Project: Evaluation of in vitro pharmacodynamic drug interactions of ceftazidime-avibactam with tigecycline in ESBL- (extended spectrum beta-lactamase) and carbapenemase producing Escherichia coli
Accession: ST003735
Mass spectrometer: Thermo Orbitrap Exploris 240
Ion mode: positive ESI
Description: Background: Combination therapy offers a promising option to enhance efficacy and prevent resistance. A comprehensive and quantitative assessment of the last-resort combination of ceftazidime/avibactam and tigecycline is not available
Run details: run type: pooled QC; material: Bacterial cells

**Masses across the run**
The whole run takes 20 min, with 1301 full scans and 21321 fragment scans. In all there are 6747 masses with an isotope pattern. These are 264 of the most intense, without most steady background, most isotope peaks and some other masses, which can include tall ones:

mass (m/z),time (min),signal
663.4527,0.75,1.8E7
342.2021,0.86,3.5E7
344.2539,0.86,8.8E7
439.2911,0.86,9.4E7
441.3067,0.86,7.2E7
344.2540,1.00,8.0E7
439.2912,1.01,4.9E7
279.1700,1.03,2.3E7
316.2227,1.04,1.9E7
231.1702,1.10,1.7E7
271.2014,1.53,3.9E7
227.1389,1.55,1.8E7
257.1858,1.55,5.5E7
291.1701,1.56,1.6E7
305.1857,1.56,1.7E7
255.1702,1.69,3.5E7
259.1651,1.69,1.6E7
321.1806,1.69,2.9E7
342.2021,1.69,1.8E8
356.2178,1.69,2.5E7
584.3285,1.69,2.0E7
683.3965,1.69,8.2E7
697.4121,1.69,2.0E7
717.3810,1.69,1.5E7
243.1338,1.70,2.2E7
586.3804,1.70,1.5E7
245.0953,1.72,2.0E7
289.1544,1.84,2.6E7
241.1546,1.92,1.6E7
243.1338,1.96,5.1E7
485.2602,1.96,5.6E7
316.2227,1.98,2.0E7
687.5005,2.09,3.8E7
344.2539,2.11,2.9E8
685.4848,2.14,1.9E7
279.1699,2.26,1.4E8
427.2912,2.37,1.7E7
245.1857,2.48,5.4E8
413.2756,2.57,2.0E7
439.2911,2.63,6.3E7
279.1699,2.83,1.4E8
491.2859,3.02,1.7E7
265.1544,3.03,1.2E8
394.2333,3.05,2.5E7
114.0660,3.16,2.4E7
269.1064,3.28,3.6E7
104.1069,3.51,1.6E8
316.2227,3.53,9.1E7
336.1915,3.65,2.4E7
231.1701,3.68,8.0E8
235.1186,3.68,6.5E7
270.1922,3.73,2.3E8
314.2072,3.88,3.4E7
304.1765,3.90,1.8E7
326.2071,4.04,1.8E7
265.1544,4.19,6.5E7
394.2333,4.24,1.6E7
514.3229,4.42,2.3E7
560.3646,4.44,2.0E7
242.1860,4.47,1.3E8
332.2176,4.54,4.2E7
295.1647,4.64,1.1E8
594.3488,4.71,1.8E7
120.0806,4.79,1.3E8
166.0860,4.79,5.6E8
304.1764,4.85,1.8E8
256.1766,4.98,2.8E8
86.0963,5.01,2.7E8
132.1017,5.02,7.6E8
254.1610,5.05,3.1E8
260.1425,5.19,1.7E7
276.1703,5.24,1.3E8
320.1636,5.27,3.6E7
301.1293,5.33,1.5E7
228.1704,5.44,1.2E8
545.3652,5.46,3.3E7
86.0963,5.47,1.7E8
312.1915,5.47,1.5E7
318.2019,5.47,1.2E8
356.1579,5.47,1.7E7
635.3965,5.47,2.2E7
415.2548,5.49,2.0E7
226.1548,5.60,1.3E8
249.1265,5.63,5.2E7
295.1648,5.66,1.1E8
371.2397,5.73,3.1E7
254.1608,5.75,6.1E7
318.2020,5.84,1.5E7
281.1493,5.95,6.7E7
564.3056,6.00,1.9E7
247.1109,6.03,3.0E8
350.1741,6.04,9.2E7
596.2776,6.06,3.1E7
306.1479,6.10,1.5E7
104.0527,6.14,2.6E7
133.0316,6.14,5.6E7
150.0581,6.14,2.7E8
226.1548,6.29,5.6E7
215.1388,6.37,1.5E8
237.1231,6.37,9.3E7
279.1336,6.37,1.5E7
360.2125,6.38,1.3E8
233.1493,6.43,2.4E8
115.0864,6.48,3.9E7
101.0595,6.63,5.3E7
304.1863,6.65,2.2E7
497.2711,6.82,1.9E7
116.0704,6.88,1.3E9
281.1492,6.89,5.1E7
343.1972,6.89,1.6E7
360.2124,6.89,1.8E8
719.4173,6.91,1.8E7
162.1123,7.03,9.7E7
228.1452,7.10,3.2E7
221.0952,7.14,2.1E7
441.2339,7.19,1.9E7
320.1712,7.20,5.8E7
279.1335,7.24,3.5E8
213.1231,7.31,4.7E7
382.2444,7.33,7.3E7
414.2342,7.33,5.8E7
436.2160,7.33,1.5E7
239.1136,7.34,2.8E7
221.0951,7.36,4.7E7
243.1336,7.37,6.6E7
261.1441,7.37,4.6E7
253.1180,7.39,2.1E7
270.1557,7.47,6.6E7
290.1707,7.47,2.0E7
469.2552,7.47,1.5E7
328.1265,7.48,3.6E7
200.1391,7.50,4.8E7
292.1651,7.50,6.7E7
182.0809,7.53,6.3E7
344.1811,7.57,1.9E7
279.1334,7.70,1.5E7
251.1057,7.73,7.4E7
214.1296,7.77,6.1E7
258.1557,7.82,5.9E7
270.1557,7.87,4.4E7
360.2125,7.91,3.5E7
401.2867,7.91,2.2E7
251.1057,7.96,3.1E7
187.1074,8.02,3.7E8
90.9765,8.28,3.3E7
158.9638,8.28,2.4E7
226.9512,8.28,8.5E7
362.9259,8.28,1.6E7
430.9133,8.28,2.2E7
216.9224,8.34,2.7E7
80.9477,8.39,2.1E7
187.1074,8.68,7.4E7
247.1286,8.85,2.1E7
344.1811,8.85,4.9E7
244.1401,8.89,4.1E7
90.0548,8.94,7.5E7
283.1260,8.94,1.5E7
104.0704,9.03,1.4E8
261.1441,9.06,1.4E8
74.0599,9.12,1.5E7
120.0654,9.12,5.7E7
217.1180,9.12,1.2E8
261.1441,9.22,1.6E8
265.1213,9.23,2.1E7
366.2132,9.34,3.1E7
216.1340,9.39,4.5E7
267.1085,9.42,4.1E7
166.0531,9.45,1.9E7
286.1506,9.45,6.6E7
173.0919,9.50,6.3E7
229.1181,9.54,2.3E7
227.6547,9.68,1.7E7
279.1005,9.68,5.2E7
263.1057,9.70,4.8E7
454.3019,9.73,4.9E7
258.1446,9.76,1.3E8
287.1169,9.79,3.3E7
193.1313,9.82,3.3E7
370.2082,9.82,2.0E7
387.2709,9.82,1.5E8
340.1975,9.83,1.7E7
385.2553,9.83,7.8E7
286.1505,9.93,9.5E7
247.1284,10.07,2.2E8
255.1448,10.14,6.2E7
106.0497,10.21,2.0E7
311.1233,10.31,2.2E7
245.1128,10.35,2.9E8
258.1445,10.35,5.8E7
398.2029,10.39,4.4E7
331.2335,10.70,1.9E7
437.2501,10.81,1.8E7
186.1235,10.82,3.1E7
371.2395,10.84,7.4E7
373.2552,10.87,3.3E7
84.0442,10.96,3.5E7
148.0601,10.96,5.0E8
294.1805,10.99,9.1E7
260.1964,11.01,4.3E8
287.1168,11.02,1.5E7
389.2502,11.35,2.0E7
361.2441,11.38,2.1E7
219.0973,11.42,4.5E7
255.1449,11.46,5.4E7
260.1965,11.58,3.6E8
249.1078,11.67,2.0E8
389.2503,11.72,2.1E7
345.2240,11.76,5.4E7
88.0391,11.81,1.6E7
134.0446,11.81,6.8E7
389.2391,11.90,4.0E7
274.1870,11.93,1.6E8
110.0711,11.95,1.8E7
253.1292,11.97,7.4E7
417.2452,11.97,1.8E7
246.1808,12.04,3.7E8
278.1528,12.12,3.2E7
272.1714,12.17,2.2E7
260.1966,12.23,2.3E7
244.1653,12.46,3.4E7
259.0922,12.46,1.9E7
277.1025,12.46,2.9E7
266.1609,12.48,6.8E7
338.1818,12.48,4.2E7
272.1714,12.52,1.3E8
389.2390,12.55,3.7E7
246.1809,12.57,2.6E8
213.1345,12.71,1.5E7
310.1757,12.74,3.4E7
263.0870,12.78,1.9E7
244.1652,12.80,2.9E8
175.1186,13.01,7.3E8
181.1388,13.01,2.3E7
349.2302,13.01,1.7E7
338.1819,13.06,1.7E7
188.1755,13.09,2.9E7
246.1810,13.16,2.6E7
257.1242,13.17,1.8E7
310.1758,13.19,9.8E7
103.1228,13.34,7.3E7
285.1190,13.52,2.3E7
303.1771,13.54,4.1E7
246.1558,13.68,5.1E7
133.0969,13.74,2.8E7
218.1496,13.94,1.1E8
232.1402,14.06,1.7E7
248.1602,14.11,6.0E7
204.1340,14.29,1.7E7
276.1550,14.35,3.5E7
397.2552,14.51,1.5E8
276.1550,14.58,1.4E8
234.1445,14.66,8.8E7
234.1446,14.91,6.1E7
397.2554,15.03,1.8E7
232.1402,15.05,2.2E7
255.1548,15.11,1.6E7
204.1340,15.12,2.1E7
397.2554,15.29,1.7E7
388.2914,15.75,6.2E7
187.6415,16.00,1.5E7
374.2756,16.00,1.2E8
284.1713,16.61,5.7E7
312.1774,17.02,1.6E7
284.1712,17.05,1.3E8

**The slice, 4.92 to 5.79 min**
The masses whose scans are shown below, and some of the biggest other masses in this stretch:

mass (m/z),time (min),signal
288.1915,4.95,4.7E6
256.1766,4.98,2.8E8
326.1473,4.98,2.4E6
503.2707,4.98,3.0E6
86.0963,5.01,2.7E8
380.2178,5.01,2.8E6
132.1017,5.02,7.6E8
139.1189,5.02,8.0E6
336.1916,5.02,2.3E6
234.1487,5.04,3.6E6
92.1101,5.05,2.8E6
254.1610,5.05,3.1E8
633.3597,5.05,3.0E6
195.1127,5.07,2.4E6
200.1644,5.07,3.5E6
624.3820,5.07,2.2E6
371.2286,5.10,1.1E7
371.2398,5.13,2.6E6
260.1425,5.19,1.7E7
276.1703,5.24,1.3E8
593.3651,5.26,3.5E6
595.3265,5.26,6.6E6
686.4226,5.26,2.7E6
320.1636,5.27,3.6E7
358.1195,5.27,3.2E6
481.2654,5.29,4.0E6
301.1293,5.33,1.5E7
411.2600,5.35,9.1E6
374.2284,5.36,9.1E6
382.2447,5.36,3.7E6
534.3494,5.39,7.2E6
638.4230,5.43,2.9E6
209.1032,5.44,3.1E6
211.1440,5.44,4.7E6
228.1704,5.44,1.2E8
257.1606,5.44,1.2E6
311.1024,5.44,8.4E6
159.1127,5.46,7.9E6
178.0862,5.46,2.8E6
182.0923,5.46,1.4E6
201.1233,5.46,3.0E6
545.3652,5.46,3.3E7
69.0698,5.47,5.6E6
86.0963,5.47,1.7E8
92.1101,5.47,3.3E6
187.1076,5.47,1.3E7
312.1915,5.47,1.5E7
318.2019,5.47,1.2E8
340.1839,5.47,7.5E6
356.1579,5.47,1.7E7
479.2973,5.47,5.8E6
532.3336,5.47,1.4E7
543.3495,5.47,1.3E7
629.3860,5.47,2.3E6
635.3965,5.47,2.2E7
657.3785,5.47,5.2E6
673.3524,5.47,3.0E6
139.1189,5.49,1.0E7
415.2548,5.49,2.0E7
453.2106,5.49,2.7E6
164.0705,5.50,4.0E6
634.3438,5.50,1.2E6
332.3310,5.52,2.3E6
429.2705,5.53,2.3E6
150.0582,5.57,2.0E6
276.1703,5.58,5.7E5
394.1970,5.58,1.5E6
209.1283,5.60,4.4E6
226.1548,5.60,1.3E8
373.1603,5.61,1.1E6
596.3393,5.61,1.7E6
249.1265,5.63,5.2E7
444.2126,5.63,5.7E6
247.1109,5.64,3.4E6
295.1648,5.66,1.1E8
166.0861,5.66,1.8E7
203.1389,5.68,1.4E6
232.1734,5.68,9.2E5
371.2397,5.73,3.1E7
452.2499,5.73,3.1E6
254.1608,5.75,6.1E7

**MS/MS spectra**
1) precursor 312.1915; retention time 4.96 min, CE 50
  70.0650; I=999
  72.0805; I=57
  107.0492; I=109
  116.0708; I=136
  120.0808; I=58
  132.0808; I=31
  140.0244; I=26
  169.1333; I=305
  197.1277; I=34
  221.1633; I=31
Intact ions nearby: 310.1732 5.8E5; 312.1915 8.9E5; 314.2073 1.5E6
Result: [M+H]+ of C15H25N3O4; a weak lead is Pro-Val-Pro, CC(C)C(NC(=O)C1CCCN1)C(=O)N1CCCC1C(=O)O or something close to it. Confidence 0.64. Class: Carboxylic acids and derivatives.
Peaks:
- 70.0650 C4H8N+
- 72.0805 C4H10N+
- 107.0492 C7H7O+
- 116.0708 C5H10NO2+ (C10H16N2O2 lost)
- 120.0808 C8H10N+ (C7H16N2O4 lost)
- 169.1333 C9H17N2O+ (C6H9NO3 lost)

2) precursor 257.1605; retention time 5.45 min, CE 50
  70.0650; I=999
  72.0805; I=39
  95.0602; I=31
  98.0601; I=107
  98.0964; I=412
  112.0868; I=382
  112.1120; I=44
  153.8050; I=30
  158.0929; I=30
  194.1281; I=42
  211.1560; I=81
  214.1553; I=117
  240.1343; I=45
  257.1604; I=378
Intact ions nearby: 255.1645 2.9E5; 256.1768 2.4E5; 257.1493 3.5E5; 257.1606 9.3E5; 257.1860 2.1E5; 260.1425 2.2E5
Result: C11H21N4O3+; most likely C11H20N4O3 as [M+H]+. No structure assigned. Confidence 0.82. Class: Carboxylic acids and derivatives.
Peaks:
- 70.0650 C4H8N+ (C7H13N3O3 lost)
- 98.0601 C5H8NO+ (C6H13N3O2 lost)
- 98.0964 C6H12N+ (C5H9N3O3 lost)
- 112.0868 C5H10N3+ (C6H11NO3 lost)
- 112.1120 C7H14N+ (C4H7N3O3 lost)
- 194.1281 C10H16N3O+ (CH5NO2 lost)
- 211.1560 C10H19N4O+ (CH2O2 lost)
- 214.1553 C10H20N3O2+ (HNCO lost)
- 240.1343 C11H18N3O3+ (NH3 lost)
- 257.1604 C11H21N4O3+ (precursor)

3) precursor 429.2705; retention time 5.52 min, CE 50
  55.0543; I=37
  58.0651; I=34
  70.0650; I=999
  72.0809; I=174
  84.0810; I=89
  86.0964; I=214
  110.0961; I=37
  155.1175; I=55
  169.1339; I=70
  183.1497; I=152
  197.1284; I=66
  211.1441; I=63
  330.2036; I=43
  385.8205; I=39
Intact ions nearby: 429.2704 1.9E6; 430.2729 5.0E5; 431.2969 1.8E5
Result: C20H37N4O6+; most likely C20H36N4O6 as [M+H]+. No structure assigned. Confidence 0.98. Class: Polypeptides.
Chance of each structure for C20H36N4O6 [M+H]+:
- 0.08 CCC(C)C(NC(=O)C1CCCN1C(=O)C(N)C(C)C)C(=O)NC(C(=O)O)C(C)O (in silico)
- 0.04 CC(C)CC(NC(=O)C1CCCN1C(=O)C(N)C(C)C)C(=O)NC(C(=O)O)C(C)O (in silico)
- 0.88 something else
Peaks:
- 70.0650 C4H8N+
- 72.0809 C4H10N+
- 84.0810 C5H10N+
- 86.0964 C5H12N+
- 155.1175 C8H15N2O+
- 169.1339 C9H17N2O+
- 183.1497 C10H19N2O+
- 197.1284 C10H17N2O2+
- 211.1441 C11H19N2O2+

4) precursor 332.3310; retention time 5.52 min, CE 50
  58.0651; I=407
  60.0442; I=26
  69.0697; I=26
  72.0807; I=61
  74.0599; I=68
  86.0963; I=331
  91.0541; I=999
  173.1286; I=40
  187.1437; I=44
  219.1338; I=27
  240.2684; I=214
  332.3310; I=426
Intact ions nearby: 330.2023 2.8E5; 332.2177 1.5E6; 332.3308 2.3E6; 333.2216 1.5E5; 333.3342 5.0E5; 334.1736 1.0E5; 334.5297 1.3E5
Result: Benzyl-dimethyl-tetradecylammonium, CCCCCCCCCCCCCC[N+](C)(C)Cc1ccccc1 or a close isomer (C23H42N, [M]+). Confidence 0.92. Class: Benzene and substituted derivatives.
Peaks:
- 58.0651 C3H8N+
- 72.0807 C4H10N+
- 86.0963 C5H12N+
- 91.0541 C7H7+
- 240.2684 C16H34N+ (C7H8 lost)
- 332.3310 C23H42N+ (precursor)

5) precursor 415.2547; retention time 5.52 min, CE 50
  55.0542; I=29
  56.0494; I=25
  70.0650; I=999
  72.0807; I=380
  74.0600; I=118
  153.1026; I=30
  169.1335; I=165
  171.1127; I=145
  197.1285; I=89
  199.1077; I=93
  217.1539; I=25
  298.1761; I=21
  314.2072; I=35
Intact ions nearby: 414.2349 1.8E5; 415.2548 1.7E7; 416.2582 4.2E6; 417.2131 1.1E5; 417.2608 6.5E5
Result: C19H35N4O6+; most likely C19H34N4O6 as [M+H]+. No structure assigned. Confidence 1.00. Class: Polypeptides.
Chance of each structure for C19H34N4O6 [M+H]+:
- 0.21 CC(C)C(NC(=O)C(NC(=O)C1CCCN1C(=O)C(N)C(C)O)C(C)C)C(=O)O (in silico)
- 0.79 something else
Peaks:
- 70.0650 C4H8N+
- 72.0807 C4H10N+
- 74.0600 C3H8NO+
- 169.1335 C9H17N2O+
- 171.1127 C8H15N2O2+
- 197.1285 C10H17N2O2+
- 199.1077 C9H15N2O3+

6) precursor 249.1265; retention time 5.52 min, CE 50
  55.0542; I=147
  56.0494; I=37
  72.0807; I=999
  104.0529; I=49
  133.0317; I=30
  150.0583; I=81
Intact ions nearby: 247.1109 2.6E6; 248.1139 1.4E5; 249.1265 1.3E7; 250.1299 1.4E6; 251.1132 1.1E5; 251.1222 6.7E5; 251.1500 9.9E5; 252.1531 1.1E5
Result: Level 2: C10H20N2O3S | [M+H]+ | CSCCC(NC(=O)C(N)C(C)C)C(=O)O.
Peaks:
- 55.0542 C4H7+ (C6H14N2O3S lost)
- 56.0494 C3H6N+ (C7H15NO3S lost)
- 72.0807 C4H10N+ valine immonium
- 104.0529 C4H10NS+ (C6H11NO3 lost)
- 133.0317 C5H9O2S+ (piece *C(CCSC)C(=O)O)
- 150.0583 C5H12NO2S+ (piece *NC(CCSC)C(=O)O)

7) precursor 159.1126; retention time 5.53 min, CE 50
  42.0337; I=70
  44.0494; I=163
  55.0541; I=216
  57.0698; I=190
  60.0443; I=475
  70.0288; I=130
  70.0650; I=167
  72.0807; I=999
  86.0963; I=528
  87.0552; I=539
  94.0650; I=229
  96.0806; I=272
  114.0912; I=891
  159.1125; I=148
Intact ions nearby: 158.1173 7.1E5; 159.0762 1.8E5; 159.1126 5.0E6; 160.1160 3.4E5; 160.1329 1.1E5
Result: The ion is C7H15N2O2+. Confidence 1.00. Class: Carboxylic acids and derivatives.
Peaks:
- 42.0337 C2H4N+ (C5H11NO2 lost)
- 44.0494 C2H6N+ (C5H9NO2 lost)
- 55.0541 C4H7+ (C3H8N2O2 lost)
- 57.0698 C4H9+ (C3H6N2O2 lost)
- 60.0443 C2H6NO+ (C5H9NO lost)
- 70.0288 C3H4NO+ (C4H11NO lost)
- 70.0650 C4H8N+ (C3H7NO2 lost)
- 72.0807 C4H10N+ (C3H5NO2 lost)
- 86.0963 C5H12N+ (C2H3NO2 lost)
- 87.0552 C3H7N2O+ (C4H8O lost)
- 94.0650 C6H8N+
- 96.0806 C6H10N+ (CH5NO2 lost)
- 114.0912 C6H12NO+ (CH3NO lost)
- 159.1125 C7H15N2O2+ (precursor)

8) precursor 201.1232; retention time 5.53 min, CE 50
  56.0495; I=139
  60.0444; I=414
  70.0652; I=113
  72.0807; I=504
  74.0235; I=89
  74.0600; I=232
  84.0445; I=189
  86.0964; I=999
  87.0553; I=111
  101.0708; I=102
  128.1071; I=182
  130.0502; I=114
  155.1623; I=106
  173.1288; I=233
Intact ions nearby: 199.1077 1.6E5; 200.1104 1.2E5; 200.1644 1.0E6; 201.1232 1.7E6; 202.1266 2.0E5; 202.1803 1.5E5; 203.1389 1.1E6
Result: The ion is C9H17N2O3+. Confidence 1.00. Class: Carboxylic acids and derivatives.
Chance of each structure:
- 0.15 CC(C)CC1N=C(O)C(CO)N=C1O as [M+H]+
- 0.07 Cyclo-(Ile-Ser), CCC(C)C1NC(=O)C(CO)NC1=O as [M+H]+
- 0.05 Serylleucine, CC(C)CC(NC(=O)C(N)CO)C(=O)O as [M+H-H2O]+
- 0.04 Ser-Ile, CCC(C)C(NC(=O)C(N)CO)C(=O)O as [M+H-H2O]+
- 0.69 something else
Peaks:
- 56.0495 C3H6N+ (C6H11NO3 lost)
- 60.0444 C2H6NO+ (C7H11NO2 lost)
- 70.0652 C4H8N+ (C5H9NO3 lost)
- 72.0807 C4H10N+ (C5H7NO3 lost)
- 74.0235 C2H4NO2+ (C7H13NO lost)
- 74.0600 C3H8NO+ (C6H9NO2 lost)
- 84.0445 C4H6NO+ (C5H11NO2 lost)
- 86.0964 C5H12N+ (C4H5NO3 lost)
- 87.0553 C3H7N2O+ (C6H10O2 lost)
- 101.0708 C4H9N2O+ (C5H8O2 lost)
- 128.1071 C7H14NO+ (C2H3NO2 lost)
- 130.0502 C5H8NO3+ (C4H9N lost)
- 173.1288 C8H17N2O2+ (CO lost)

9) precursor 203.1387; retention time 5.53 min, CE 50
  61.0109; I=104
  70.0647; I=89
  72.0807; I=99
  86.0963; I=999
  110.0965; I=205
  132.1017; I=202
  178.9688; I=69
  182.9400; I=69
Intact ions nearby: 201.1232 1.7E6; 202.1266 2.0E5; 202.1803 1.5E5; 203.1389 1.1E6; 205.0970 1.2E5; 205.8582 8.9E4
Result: The ion is C9H19N2O3+. Confidence 1.00. Class: Carboxylic acids and derivatives.
Peaks:
- 70.0647 C4H8N+ (C5H11NO3 lost)
- 72.0807 C4H10N+ (C5H9NO3 lost)
- 86.0963 C5H12N+ (C4H7NO3 lost)
- 110.0965 C7H12N+ (C2H7NO3 lost)
- 132.1017 C6H14NO2+ (C3H5NO lost)

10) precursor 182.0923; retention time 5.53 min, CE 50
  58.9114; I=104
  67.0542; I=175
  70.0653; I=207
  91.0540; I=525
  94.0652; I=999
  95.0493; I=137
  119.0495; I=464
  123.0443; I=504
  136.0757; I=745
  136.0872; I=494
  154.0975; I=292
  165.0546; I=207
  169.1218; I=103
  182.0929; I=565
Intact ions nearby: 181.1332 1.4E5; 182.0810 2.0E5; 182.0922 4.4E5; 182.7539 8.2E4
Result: C8H12N3O2+; most likely C8H11N3O2 as [M+H]+. No structure assigned. Confidence 0.96. Class: Diazines.
Chance of each structure for C8H11N3O2 [M+H]+:
- 0.31 2-amino-6-propan-2-ylpyrimidine-4-carboxylic acid, CC(C)c1cc(C(=O)O)nc(N)n1
- 0.05 CCCc1cc(C(=O)O)nc(N)n1 (in silico)
- 0.64 something else
Peaks:
- 67.0542 C5H7+ (C3H5N3O2 lost)
- 70.0653 C4H8N+ (C4H4N2O2 lost)
- 91.0540 C7H7+ (CH5N3O2 lost)
- 94.0652 C6H8N+ (C2H4N2O2 lost)
- 95.0493 C6H7O+ (C2H5N3O lost)
- 123.0443 C7H7O2+ (CH5N3 lost)
- 136.0872 C7H10N3+ (CH2O2 lost)
- 154.0975 C7H12N3O+ (CO lost)
- 182.0929 C8H12N3O2+ (precursor)

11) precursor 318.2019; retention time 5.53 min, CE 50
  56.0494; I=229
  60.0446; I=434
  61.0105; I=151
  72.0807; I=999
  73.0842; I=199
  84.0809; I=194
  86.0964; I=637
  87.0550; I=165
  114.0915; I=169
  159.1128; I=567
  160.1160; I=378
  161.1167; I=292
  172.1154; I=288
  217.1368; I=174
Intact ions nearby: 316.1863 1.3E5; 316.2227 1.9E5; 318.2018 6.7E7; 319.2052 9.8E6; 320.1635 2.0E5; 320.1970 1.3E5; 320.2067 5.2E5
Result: C14H28N3O5+; most likely C14H27N3O5 as [M+H]+. No structure assigned. Confidence 0.97.
Peaks:
- 56.0494 C3H6N+
- 60.0446 C2H6NO+
- 72.0807 C4H10N+
- 84.0809 C5H10N+
- 86.0964 C5H12N+
- 87.0550 C3H7N2O+
- 114.0915 C6H12NO+
- 159.1128 C7H15N2O2+ (C7H13NO3 lost)
- 161.1167 C8H17O3+ (C6H11N3O2 lost)

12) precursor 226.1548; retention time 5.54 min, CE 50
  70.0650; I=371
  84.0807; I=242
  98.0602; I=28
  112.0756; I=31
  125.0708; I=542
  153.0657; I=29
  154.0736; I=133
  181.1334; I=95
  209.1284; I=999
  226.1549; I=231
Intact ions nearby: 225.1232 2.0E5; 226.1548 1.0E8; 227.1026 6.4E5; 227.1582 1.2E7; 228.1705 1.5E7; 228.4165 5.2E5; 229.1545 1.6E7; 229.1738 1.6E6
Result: The ion is C11H20N3O2+. Confidence 0.99. Class: Carboxylic acids and derivatives.
Peaks:
- 70.0650 C4H8N+ (C7H12N2O2 lost)
- 84.0807 C5H10N+ (C6H10N2O2 lost)
- 125.0708 C6H9N2O+ (C5H11NO lost)
- 154.0736 C7H10N2O2+•
- 181.1334 C10H17N2O+ (CH3NO lost)
- 209.1284 C11H17N2O2+ (NH3 lost)
- 226.1549 C11H20N3O2+ (precursor)

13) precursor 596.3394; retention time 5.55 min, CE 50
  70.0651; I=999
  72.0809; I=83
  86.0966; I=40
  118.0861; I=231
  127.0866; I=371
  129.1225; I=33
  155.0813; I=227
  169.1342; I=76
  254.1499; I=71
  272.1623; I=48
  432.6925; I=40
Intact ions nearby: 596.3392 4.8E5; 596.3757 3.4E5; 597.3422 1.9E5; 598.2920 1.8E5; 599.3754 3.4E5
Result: C27H46N7O8+; most likely C27H45N7O8 as [M+H]+. No structure assigned. Confidence 0.93. Class: Polypeptides.
Chance of each structure for C27H45N7O8 [M+H]+:
- 0.10 CC(C)CC(NC(=O)C1CCCN1C(=O)CN)C(=O)NCC(=O)N1CCCC1C(=O)NC(C(=O)NCC(=O)O)C(C)C (in silico)
- 0.90 something else
Peaks:
- 70.0651 C4H8N+
- 72.0809 C4H10N+
- 118.0861 C5H12NO2+
- 127.0866 C6H11N2O+
- 155.0813 C7H11N2O2+
- 169.1342 C9H17N2O+
- 254.1499 C12H20N3O3+
- 272.1623 C13H18N7+

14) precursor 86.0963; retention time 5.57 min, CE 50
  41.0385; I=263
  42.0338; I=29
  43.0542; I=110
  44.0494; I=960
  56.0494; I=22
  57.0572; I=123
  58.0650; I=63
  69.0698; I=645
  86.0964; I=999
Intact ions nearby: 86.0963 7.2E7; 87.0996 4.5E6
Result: Appears at about the same time as scan 11, whose fragments include this mass, so it may be a piece formed before the scan. Without that clue: The ion is C5H12N+. May be an in-source fragment. Confidence 1.00.
Peaks:
- 41.0385 C3H5+ (C2H7N lost)
- 43.0542 C3H7+ (C2H5N lost)
- 44.0494 C2H6N+ (C3H6 lost)
- 58.0650 C3H8N+ (C2H4 lost)
- 69.0698 C5H9+ (NH3 lost)
- 86.0964 C5H12N+ (precursor)

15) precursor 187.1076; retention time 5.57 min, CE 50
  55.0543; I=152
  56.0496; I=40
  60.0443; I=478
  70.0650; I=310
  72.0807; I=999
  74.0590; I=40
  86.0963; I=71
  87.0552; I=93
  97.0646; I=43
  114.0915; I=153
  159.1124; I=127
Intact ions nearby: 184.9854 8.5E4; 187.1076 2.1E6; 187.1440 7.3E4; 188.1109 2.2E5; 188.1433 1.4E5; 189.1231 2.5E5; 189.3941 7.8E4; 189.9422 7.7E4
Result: The ion is C8H15N2O3+. Confidence 1.00. Class: Carboxylic acids and derivatives.
Peaks:
- 55.0543 C4H7+ (C4H8N2O3 lost)
- 56.0496 C3H6N+ (C5H9NO3 lost)
- 60.0443 C2H6NO+ (C6H9NO2 lost)
- 70.0650 C4H8N+ (C4H7NO3 lost)
- 72.0807 C4H10N+ (C4H5NO3 lost)
- 86.0963 C5H12N+ (C3H3NO3 lost)
- 87.0552 C3H7N2O+ (C5H8O2 lost)
- 97.0646 C6H9O+ (C2H6N2O2 lost)
- 114.0915 C6H12NO+ (C2H3NO2 lost)
- 159.1124 C7H15N2O2+ (CO lost)

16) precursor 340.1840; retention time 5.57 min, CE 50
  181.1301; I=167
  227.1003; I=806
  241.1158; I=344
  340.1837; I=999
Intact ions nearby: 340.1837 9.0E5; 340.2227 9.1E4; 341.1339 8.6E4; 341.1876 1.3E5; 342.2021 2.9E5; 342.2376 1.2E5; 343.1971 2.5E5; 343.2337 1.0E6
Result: Appears at about the same time as scan 11, and the two masses fit one molecule, C14H27N3O5, as [M+H]+ there and [M+Na]+ here. So this ion is probably C14H27N3NaO5+.
Peaks:
- 181.1301 C8H18N2NaO+ (C6H9NO4 lost)
- 227.1003 C8H16N2NaO4+ (C6H11NO lost)
- 241.1158 C9H18N2NaO4+ (C5H9NO lost)
- 340.1837 C14H27N3NaO5+ (precursor)

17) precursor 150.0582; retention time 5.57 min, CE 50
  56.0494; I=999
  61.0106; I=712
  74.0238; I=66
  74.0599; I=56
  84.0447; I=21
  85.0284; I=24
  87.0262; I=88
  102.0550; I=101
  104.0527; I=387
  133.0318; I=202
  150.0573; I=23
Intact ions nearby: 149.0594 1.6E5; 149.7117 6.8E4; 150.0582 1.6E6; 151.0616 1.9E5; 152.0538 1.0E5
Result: C5H11NO2S, seen as [M+H]+. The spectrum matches Methionine, CSCCC(N)C(=O)O (MSI level 2). (Organic acids and derivatives / Carboxylic acids and derivatives).
Peaks:
- 56.0494 C3H6N+ (C2H6O2S lost)
- 61.0106 C2H5S+ (C3H7NO2 lost)
- 74.0238 C2H4NO2+ (C3H8S lost)
- 74.0599 C3H8NO+ (C2H4OS lost)
- 84.0447 C4H6NO+
- 85.0284 C4H5O2+
- 87.0262 C4H7S+ (CH5NO2 lost)
- 102.0550 C4H8NO2+ (CH4S lost)
- 104.0527 C4H10NS+ (CH2O2 lost)
- 133.0318 C5H9O2S+ (NH3 lost)
- 150.0573 C5H12NO2S+ (precursor)

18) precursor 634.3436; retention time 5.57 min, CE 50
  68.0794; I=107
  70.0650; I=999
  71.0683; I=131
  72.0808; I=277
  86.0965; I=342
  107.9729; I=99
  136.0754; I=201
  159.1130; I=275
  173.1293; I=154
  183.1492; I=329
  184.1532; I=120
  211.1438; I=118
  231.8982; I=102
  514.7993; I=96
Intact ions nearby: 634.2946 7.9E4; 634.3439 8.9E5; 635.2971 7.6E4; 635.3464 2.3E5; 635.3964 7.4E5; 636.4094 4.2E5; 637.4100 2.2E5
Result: C31H48N5O9+; most likely C31H47N5O9 as [M+H]+. No structure assigned. Confidence 0.94.
Peaks:
- 70.0650 C4H8N+
- 72.0808 C4H10N+
- 86.0965 C5H12N+
- 136.0754 C8H10NO+
- 159.1130 C7H15N2O2+
- 173.1293 C8H17N2O2+
- 183.1492 C10H19N2O+
- 211.1438 C11H19N2O2+

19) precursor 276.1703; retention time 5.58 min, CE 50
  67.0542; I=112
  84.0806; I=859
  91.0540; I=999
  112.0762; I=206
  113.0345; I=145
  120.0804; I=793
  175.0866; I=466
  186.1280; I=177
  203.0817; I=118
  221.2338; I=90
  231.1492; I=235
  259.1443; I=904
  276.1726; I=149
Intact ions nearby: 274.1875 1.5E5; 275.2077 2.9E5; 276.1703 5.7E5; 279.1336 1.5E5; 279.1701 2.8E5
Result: C15H22N3O2+; most likely C15H21N3O2 as [M+H]+. No structure assigned. Confidence 0.96. Class: Carboxylic acids and derivatives.
Chance of each structure for C15H21N3O2 [M+H]+:
- 0.17 3-(4-aminobutyl)-6-benzylpiperazine-2,5-dione, NCCCCC1NC(=O)C(Cc2ccccc2)NC1=O
- 0.05 CC(C)(N)CC1NC(=O)C(Cc2ccccc2)NC1=O (in silico)
- 0.78 something else
Peaks:
- 67.0542 C5H7+
- 84.0806 C5H10N+ (C10H12N2O2 lost)
- 91.0540 C7H7+ (C8H15N3O2 lost)
- 112.0762 C6H10NO+ (C9H12N2O lost)
- 113.0345 C4H5N2O2+ (C11H17N lost)
- 120.0804 C8H10N+ (C7H12N2O2 lost)
- 175.0866 C10H11N2O+ (C5H11NO lost)
- 186.1280 C13H16N+ (C2H6N2O2 lost)
- 203.0817 C11H11N2O2+ (C4H11N lost)
- 231.1492 C14H19N2O+ (CH3NO lost)
- 259.1443 C15H19N2O2+ (NH3 lost)
- 276.1726 C15H22N3O2+ (precursor)

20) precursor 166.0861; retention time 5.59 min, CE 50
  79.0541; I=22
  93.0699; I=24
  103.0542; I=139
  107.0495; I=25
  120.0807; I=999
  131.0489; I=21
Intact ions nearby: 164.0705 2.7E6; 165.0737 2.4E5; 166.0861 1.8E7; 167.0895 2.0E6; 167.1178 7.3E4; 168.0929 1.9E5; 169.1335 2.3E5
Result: C9H11NO2, seen as [M+H]+. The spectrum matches Phenylalanine, c1cccc(CC(N)C(=O)O)c1 (MSI level 2). Class: Organic acids and derivatives / Carboxylic acids and derivatives.
Peaks:
- 79.0541 C6H7+ (C3H5NO2 lost)
- 93.0699 C7H9+ (C2H3NO2 lost)
- 103.0542 C8H7+ (CH5NO2 lost)
- 107.0495 C7H7O+ (C2H5NO lost)
- 120.0807 C8H10N+ (CH2O2 lost)
- 131.0489 C9H7O+ (H2O + NH3 lost)

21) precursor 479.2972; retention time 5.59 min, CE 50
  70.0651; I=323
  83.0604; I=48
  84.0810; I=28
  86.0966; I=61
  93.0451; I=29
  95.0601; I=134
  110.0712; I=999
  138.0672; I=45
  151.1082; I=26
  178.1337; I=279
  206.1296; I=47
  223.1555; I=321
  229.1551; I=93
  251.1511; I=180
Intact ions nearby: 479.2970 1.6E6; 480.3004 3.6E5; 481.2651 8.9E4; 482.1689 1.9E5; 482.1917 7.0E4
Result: The ion is C23H39N6O5+. Confidence 1.00. Class: Polypeptides.
Peaks:
- 70.0651 C4H8N+
- 83.0604 C4H7N2+
- 86.0966 C5H12N+
- 95.0601 C5H7N2+
- 110.0712 C5H8N3+
- 178.1337 C10H16N3+
- 223.1555 C11H19N4O+
- 229.1551 C11H21N2O3+
- 251.1511 C14H21NO3+•

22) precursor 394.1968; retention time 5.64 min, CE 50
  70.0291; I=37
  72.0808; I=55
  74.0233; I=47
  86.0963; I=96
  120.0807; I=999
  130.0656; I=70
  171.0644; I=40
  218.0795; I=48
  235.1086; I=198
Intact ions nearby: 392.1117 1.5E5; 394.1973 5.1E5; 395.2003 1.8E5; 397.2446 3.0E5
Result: C19H28N3O6+; most likely C19H27N3O6 as [M+H]+. No structure assigned. Confidence 0.93. Class: Polypeptides.
Peaks:
- 72.0808 C4H10N+
- 74.0233 C2H4NO2+
- 86.0963 C5H12N+
- 120.0807 C8H10N+
- 130.0656 C9H8N+
- 171.0644 C8H11O4+

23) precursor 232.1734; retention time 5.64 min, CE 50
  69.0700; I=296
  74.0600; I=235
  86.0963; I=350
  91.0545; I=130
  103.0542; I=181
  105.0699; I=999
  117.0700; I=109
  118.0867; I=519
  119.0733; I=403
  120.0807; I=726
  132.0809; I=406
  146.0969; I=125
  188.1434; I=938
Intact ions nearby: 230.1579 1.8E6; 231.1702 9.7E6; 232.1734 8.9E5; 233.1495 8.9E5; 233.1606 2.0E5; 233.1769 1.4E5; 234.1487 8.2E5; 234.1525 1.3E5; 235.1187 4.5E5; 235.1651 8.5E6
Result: C11H23N2O3+; most likely C11H22N2O3 as [M+H]+. No structure assigned. The selected precursor is its M+1 isotope peak. Confidence 0.80.

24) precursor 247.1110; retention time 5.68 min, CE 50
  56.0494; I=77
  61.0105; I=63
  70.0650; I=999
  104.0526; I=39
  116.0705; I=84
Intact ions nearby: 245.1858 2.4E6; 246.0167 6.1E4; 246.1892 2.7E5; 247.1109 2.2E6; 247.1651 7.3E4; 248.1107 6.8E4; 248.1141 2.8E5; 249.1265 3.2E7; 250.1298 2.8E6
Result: Likely Methionylproline, CSCCC(N)C(=O)N1CCCC1C(=O)O or a close isomer (C10H18N2O3S, [M+H]+). Confidence 0.73. Class: Carboxylic acids and derivatives.
Peaks:
- 56.0494 C3H6N+ (C7H13NO3S lost)
- 61.0105 C2H5S+ (C8H14N2O3 lost)
- 70.0650 C4H8N+ (C6H11NO3S lost)
- 116.0705 C5H10NO2+ (C5H9NOS lost)

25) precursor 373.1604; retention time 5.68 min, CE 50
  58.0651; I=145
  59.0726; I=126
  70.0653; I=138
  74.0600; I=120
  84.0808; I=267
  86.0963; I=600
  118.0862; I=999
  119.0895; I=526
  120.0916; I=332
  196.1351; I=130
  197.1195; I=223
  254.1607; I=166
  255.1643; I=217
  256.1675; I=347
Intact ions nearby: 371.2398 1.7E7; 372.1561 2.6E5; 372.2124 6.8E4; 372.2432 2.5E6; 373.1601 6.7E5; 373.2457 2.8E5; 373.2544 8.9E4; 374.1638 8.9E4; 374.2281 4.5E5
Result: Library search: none. Formula: undetermined. Small ions: 118.0862 C5H12NO2+, 86.0963 C5H12N+, 84.0808 C5H10N+, 74.0600 C3H8NO+, 70.0653 C4H8N+, 58.0651 C3H8N+.

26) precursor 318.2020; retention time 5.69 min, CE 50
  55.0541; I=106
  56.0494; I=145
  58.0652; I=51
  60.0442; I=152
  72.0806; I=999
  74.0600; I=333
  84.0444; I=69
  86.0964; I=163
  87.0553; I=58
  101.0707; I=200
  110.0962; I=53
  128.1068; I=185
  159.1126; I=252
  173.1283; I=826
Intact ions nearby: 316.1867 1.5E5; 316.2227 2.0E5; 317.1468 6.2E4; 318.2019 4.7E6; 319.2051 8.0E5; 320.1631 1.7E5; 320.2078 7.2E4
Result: [M+H]+ of C14H27N3O5; a weak lead is Thr-Val-Val, CC(C)C(NC(=O)C(NC(=O)C(N)C(C)O)C(C)C)C(=O)O or something close to it. Confidence 0.58.
Peaks:
- 55.0541 C4H7+
- 56.0494 C3H6N+
- 58.0652 C3H8N+
- 60.0442 C2H6NO+
- 72.0806 C4H10N+
- 74.0600 C3H8NO+
- 84.0444 C4H6NO+
- 86.0964 C5H12N+
- 87.0553 C3H7N2O+
- 101.0707 C4H9N2O+
- 110.0962 C7H12N+
- 128.1068 C7H14NO+ (C7H14N2O4 lost)
- 159.1126 C7H15N2O2+ (C7H13NO3 lost)
- 173.1283 C8H17N2O2+ (C6H11NO3 lost)

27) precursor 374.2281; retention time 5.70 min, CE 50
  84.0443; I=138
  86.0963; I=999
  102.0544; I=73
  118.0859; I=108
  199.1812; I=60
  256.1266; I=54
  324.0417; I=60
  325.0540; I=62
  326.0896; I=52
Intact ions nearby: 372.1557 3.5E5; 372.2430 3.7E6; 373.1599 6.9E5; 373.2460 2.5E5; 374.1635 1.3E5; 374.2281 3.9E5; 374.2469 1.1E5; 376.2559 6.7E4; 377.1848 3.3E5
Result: Tentative composition C17H32N3O6+. Confidence 0.64.
Chance of each structure for C17H31N3O6 [M+H]+:
- 0.08 Leu-Leu-Glu, CC(C)CC(N)C(=O)NC(CC(C)C)C(=O)NC(CCC(=O)O)C(=O)O
- 0.04 Ile-Ile-Glu, CCC(C)C(N)C(=O)NC(C(=O)NC(CCC(=O)O)C(=O)O)C(C)CC
- 0.04 Ile-Glu-Ile, CCC(C)C(N)C(=O)NC(CCC(=O)O)C(=O)NC(C(=O)O)C(C)CC
- 0.04 Leu-Glu-Ile, CCC(C)C(NC(=O)C(CCC(=O)O)NC(=O)C(N)CC(C)C)C(=O)O
- 0.80 something else
Peaks:
- 84.0443 C4H6NO+
- 86.0963 C5H12N+
- 102.0544 C4H8NO2+
- 118.0859 C5H12NO2+
- 199.1812 C11H23N2O+ (C6H9NO5 lost)

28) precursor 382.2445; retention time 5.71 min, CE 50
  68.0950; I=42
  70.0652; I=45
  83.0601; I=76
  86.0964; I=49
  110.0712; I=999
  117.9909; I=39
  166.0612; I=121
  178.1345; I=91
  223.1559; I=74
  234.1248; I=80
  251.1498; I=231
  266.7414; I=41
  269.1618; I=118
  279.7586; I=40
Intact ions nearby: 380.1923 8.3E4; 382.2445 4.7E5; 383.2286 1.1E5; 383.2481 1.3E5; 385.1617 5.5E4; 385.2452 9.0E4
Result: C18H32N5O4+; most likely C18H31N5O4 as [M+H]+. No structure assigned. Confidence 0.98.
Chance of each structure for C18H31N5O4 [M+H]+:
- 0.15 CC(C)CC(N)C(=O)NC(Cc1cnc[nH]1)C(=O)NC(CC(C)C)C(=O)O
- 0.09 CCC(C)C(NC(=O)C(Cc1cnc[nH]1)NC(=O)C(N)CC(C)C)C(=O)O
- 0.05 CCC(C)C(N)C(=O)NC(Cc1cnc[nH]1)C(=O)NC(CC(C)C)C(=O)O
- 0.04 CCC(C)C(N)C(=O)NC(Cc1cnc[nH]1)C(=O)NC(C(=O)O)C(C)CC
- 0.67 something else
Peaks:
- 70.0652 C4H8N+
- 83.0601 C4H7N2+
- 86.0964 C5H12N+
- 110.0712 C5H8N3+
- 166.0612 C7H8N3O2+
- 178.1345 C10H16N3+
- 223.1559 C11H19N4O+ (C7H13NO3 lost)
- 251.1498 C12H19N4O2+ (C6H13NO2 lost)
- 269.1618 C14H23NO4+•

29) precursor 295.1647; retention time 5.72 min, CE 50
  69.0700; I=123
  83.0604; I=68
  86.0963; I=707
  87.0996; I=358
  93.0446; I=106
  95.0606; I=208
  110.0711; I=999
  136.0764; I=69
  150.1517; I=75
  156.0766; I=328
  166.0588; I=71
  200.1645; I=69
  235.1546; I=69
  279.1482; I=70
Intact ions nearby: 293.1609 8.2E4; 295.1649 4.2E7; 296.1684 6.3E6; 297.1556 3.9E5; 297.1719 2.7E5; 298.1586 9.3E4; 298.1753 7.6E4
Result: Tentative composition C15H23N2O4+.

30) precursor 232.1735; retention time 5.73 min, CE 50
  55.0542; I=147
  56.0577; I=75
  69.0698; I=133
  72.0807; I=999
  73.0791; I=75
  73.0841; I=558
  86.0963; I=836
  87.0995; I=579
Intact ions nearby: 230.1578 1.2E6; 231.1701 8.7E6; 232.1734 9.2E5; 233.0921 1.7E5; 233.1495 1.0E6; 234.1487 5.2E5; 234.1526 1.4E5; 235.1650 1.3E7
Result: [M+H]+ of C11H22N2O3; a weak lead is ValylIsoleucine, CCC(C)C(NC(=O)C(N)C(C)C)C(=O)O or something close to it. Confidence 0.51. Class: Carboxylic acids and derivatives. The selected precursor is its M+1 isotope peak.

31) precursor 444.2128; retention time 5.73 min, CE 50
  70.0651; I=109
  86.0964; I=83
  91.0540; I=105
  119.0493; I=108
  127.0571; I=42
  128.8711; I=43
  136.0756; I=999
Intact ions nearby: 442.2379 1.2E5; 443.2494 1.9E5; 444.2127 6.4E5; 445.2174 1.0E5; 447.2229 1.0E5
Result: Likely Tyr-Tyr-Val, CC(C)C(NC(=O)C(Cc1ccc(O)cc1)NC(=O)C(N)Cc1ccc(O)cc1)C(=O)O or a close isomer (C23H29N3O6, [M+H]+). Confidence 0.71. Class: Carboxylic acids and derivatives.
Peaks:
- 70.0651 C4H8N+
- 86.0964 C5H12N+
- 91.0540 C7H7+
- 119.0493 C8H7O+
- 136.0756 C8H10NO+

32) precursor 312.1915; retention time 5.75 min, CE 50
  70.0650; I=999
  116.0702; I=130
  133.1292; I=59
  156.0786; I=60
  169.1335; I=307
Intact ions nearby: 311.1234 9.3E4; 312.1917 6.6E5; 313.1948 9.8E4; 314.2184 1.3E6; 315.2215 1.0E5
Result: [M+H]+ of C15H25N3O4; a weak lead is Pro-Val-Pro, CC(C)C(NC(=O)C1CCCN1)C(=O)N1CCCC1C(=O)O or something close to it. Confidence 0.64. Class: Carboxylic acids and derivatives.
Peaks:
- 70.0650 C4H8N+
- 116.0702 C5H10NO2+ (C10H16N2O2 lost)
- 169.1335 C9H17N2O+ (C6H9NO3 lost)

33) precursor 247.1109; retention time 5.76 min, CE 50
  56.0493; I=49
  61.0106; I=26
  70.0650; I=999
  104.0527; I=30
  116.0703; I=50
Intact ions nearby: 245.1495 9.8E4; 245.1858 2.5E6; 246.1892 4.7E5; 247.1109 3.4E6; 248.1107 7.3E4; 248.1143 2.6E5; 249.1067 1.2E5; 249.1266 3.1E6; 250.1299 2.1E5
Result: Likely Methionylproline, CSCCC(N)C(=O)N1CCCC1C(=O)O or a close isomer (C10H18N2O3S, [M+H]+). Confidence 0.73. Class: Carboxylic acids and derivatives.
Peaks:
- 56.0493 C3H6N+ (C7H13NO3S lost)
- 70.0650 C4H8N+ (C6H11NO3S lost)
- 116.0703 C5H10NO2+ (C5H9NOS lost)

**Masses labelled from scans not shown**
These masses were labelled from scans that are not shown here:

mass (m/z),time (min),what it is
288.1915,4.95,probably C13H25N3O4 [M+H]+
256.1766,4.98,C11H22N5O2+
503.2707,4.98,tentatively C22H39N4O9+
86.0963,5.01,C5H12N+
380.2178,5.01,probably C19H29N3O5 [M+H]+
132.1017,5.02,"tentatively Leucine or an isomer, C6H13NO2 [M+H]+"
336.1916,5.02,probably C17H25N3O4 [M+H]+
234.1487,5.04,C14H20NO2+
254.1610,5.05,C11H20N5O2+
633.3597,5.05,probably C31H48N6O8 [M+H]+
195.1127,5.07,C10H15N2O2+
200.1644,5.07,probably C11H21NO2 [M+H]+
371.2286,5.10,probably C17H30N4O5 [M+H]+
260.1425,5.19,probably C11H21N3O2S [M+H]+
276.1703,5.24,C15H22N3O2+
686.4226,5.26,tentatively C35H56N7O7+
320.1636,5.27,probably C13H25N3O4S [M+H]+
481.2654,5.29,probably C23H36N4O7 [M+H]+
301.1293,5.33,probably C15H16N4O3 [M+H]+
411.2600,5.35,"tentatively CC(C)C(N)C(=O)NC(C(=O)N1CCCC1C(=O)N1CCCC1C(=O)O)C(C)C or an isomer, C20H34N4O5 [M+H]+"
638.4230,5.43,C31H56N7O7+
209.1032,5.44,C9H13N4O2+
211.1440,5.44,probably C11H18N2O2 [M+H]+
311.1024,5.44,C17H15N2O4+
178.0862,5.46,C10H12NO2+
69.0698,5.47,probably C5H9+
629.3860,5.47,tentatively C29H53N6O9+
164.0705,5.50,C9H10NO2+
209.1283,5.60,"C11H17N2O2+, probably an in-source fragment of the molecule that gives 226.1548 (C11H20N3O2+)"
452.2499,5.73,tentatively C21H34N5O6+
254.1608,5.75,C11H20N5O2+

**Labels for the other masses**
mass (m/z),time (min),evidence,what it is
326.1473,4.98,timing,probably [M+K]+ of the molecule that gives 288.1915 (C13H25N3O4)
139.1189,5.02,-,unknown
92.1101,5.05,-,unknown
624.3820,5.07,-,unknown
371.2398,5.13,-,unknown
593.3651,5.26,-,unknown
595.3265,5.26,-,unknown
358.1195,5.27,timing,probably [M+K]+ of the molecule that gives 320.1636 (C13H25N3O4S)
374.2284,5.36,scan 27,tentatively C17H32N3O6+
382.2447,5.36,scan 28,probably C18H31N5O4 [M+H]+
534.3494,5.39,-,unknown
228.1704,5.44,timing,probably [M+NH4]+ of the molecule that gives 211.1440 (C11H18N2O2)
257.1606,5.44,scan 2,probably C11H20N4O3 [M+H]+
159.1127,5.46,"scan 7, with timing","C7H15N2O2+, probably an in-source fragment of the molecule that gives 318.2019 (tentatively Thr-Val-Val or an isomer)"
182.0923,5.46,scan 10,probably C8H11N3O2 [M+H]+
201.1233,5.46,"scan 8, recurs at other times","C9H17N2O3+ (perhaps background, or a peak's tail)"
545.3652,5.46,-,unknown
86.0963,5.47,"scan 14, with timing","C5H12N+, probably an in-source fragment of the molecule that gives 318.2019 (tentatively Thr-Val-Val or an isomer)"
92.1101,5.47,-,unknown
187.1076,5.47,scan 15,C8H15N2O3+
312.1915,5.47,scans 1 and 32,"tentatively Pro-Val-Pro or an isomer, C15H25N3O4 [M+H]+"
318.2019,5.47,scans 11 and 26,"tentatively Thr-Val-Val or an isomer, C14H27N3O5 [M+H]+"
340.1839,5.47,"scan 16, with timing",probably [M+Na]+ of the molecule that gives 318.2019 (tentatively Thr-Val-Val or an isomer)
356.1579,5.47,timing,probably [M+K]+ of the molecule that gives 318.2019 (tentatively Thr-Val-Val or an isomer)
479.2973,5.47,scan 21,C23H39N6O5+
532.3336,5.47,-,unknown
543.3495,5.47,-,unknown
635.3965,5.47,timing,probably [2M+H]+ of the molecule that gives 318.2019 (tentatively Thr-Val-Val or an isomer)
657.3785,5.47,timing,probably [2M+Na]+ of the molecule that gives 318.2019 (tentatively Thr-Val-Val or an isomer)
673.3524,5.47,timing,probably [2M+K]+ of the molecule that gives 318.2019 (tentatively Thr-Val-Val or an isomer)
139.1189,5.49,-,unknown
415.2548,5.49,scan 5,probably C19H34N4O6 [M+H]+
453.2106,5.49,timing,probably [M+K]+ of the molecule that gives 415.2548 (C19H34N4O6)
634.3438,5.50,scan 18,probably C31H47N5O9 [M+H]+
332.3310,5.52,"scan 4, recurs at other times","Benzyl-dimethyl-tetradecylammonium or an isomer, C23H42N [M]+, usually a lab contaminant (perhaps background, or a peak's tail)"
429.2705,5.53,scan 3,probably C20H36N4O6 [M+H]+
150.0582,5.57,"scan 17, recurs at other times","putatively Methionine, C5H11NO2S [M+H]+ (perhaps background, or a peak's tail)"
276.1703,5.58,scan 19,probably C15H21N3O2 [M+H]+
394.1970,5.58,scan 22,probably C19H27N3O6 [M+H]+
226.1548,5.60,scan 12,C11H20N3O2+
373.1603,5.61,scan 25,unknown
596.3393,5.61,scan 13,probably C27H45N7O8 [M+H]+
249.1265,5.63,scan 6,"putatively CSCCC(NC(=O)C(N)C(C)C)C(=O)O, C10H20N2O3S [M+H]+"
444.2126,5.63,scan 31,"likely Tyr-Tyr-Val or an isomer, C23H29N3O6 [M+H]+"
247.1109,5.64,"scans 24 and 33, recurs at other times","likely Methionylproline or an isomer, C10H18N2O3S [M+H]+ (perhaps background, or a peak's tail)"
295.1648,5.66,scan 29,tentatively C15H23N2O4+
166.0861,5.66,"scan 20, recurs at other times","putatively Phenylalanine, C9H11NO2 [M+H]+ (perhaps background, or a peak's tail)"
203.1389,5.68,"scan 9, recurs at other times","C9H19N2O3+ (perhaps background, or a peak's tail)"
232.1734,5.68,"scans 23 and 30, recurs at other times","perhaps an isotope peak of C11H23N2O3+ (perhaps background, or a peak's tail)"
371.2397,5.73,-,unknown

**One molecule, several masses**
- At 4.95 min, 2 masses probably come from one molecule, C13H25N3O4: 288.1915 [M+H]+ and 326.1473 [M+K]+.
- At 5.27 min, 2 masses probably come from one molecule, C13H25N3O4S: 320.1636 [M+H]+ and 358.1195 [M+K]+.
- At 5.44 min, 2 masses probably come from one molecule, C11H18N2O2: 211.1440 [M+H]+ and 228.1704 [M+NH4]+.
- At 5.47 min, 8 masses probably come from one molecule, tentatively Thr-Val-Val or an isomer (C14H27N3O5): 318.2019 [M+H]+, 340.1839 [M+Na]+, 356.1579 [M+K]+, 635.3965 [2M+H]+, 657.3785 [2M+Na]+, 673.3524 [2M+K]+, 86.0963 fragment and 159.1127 fragment.
- At 5.49 min, 2 masses probably come from one molecule, C19H34N4O6: 415.2548 [M+H]+ and 453.2106 [M+K]+.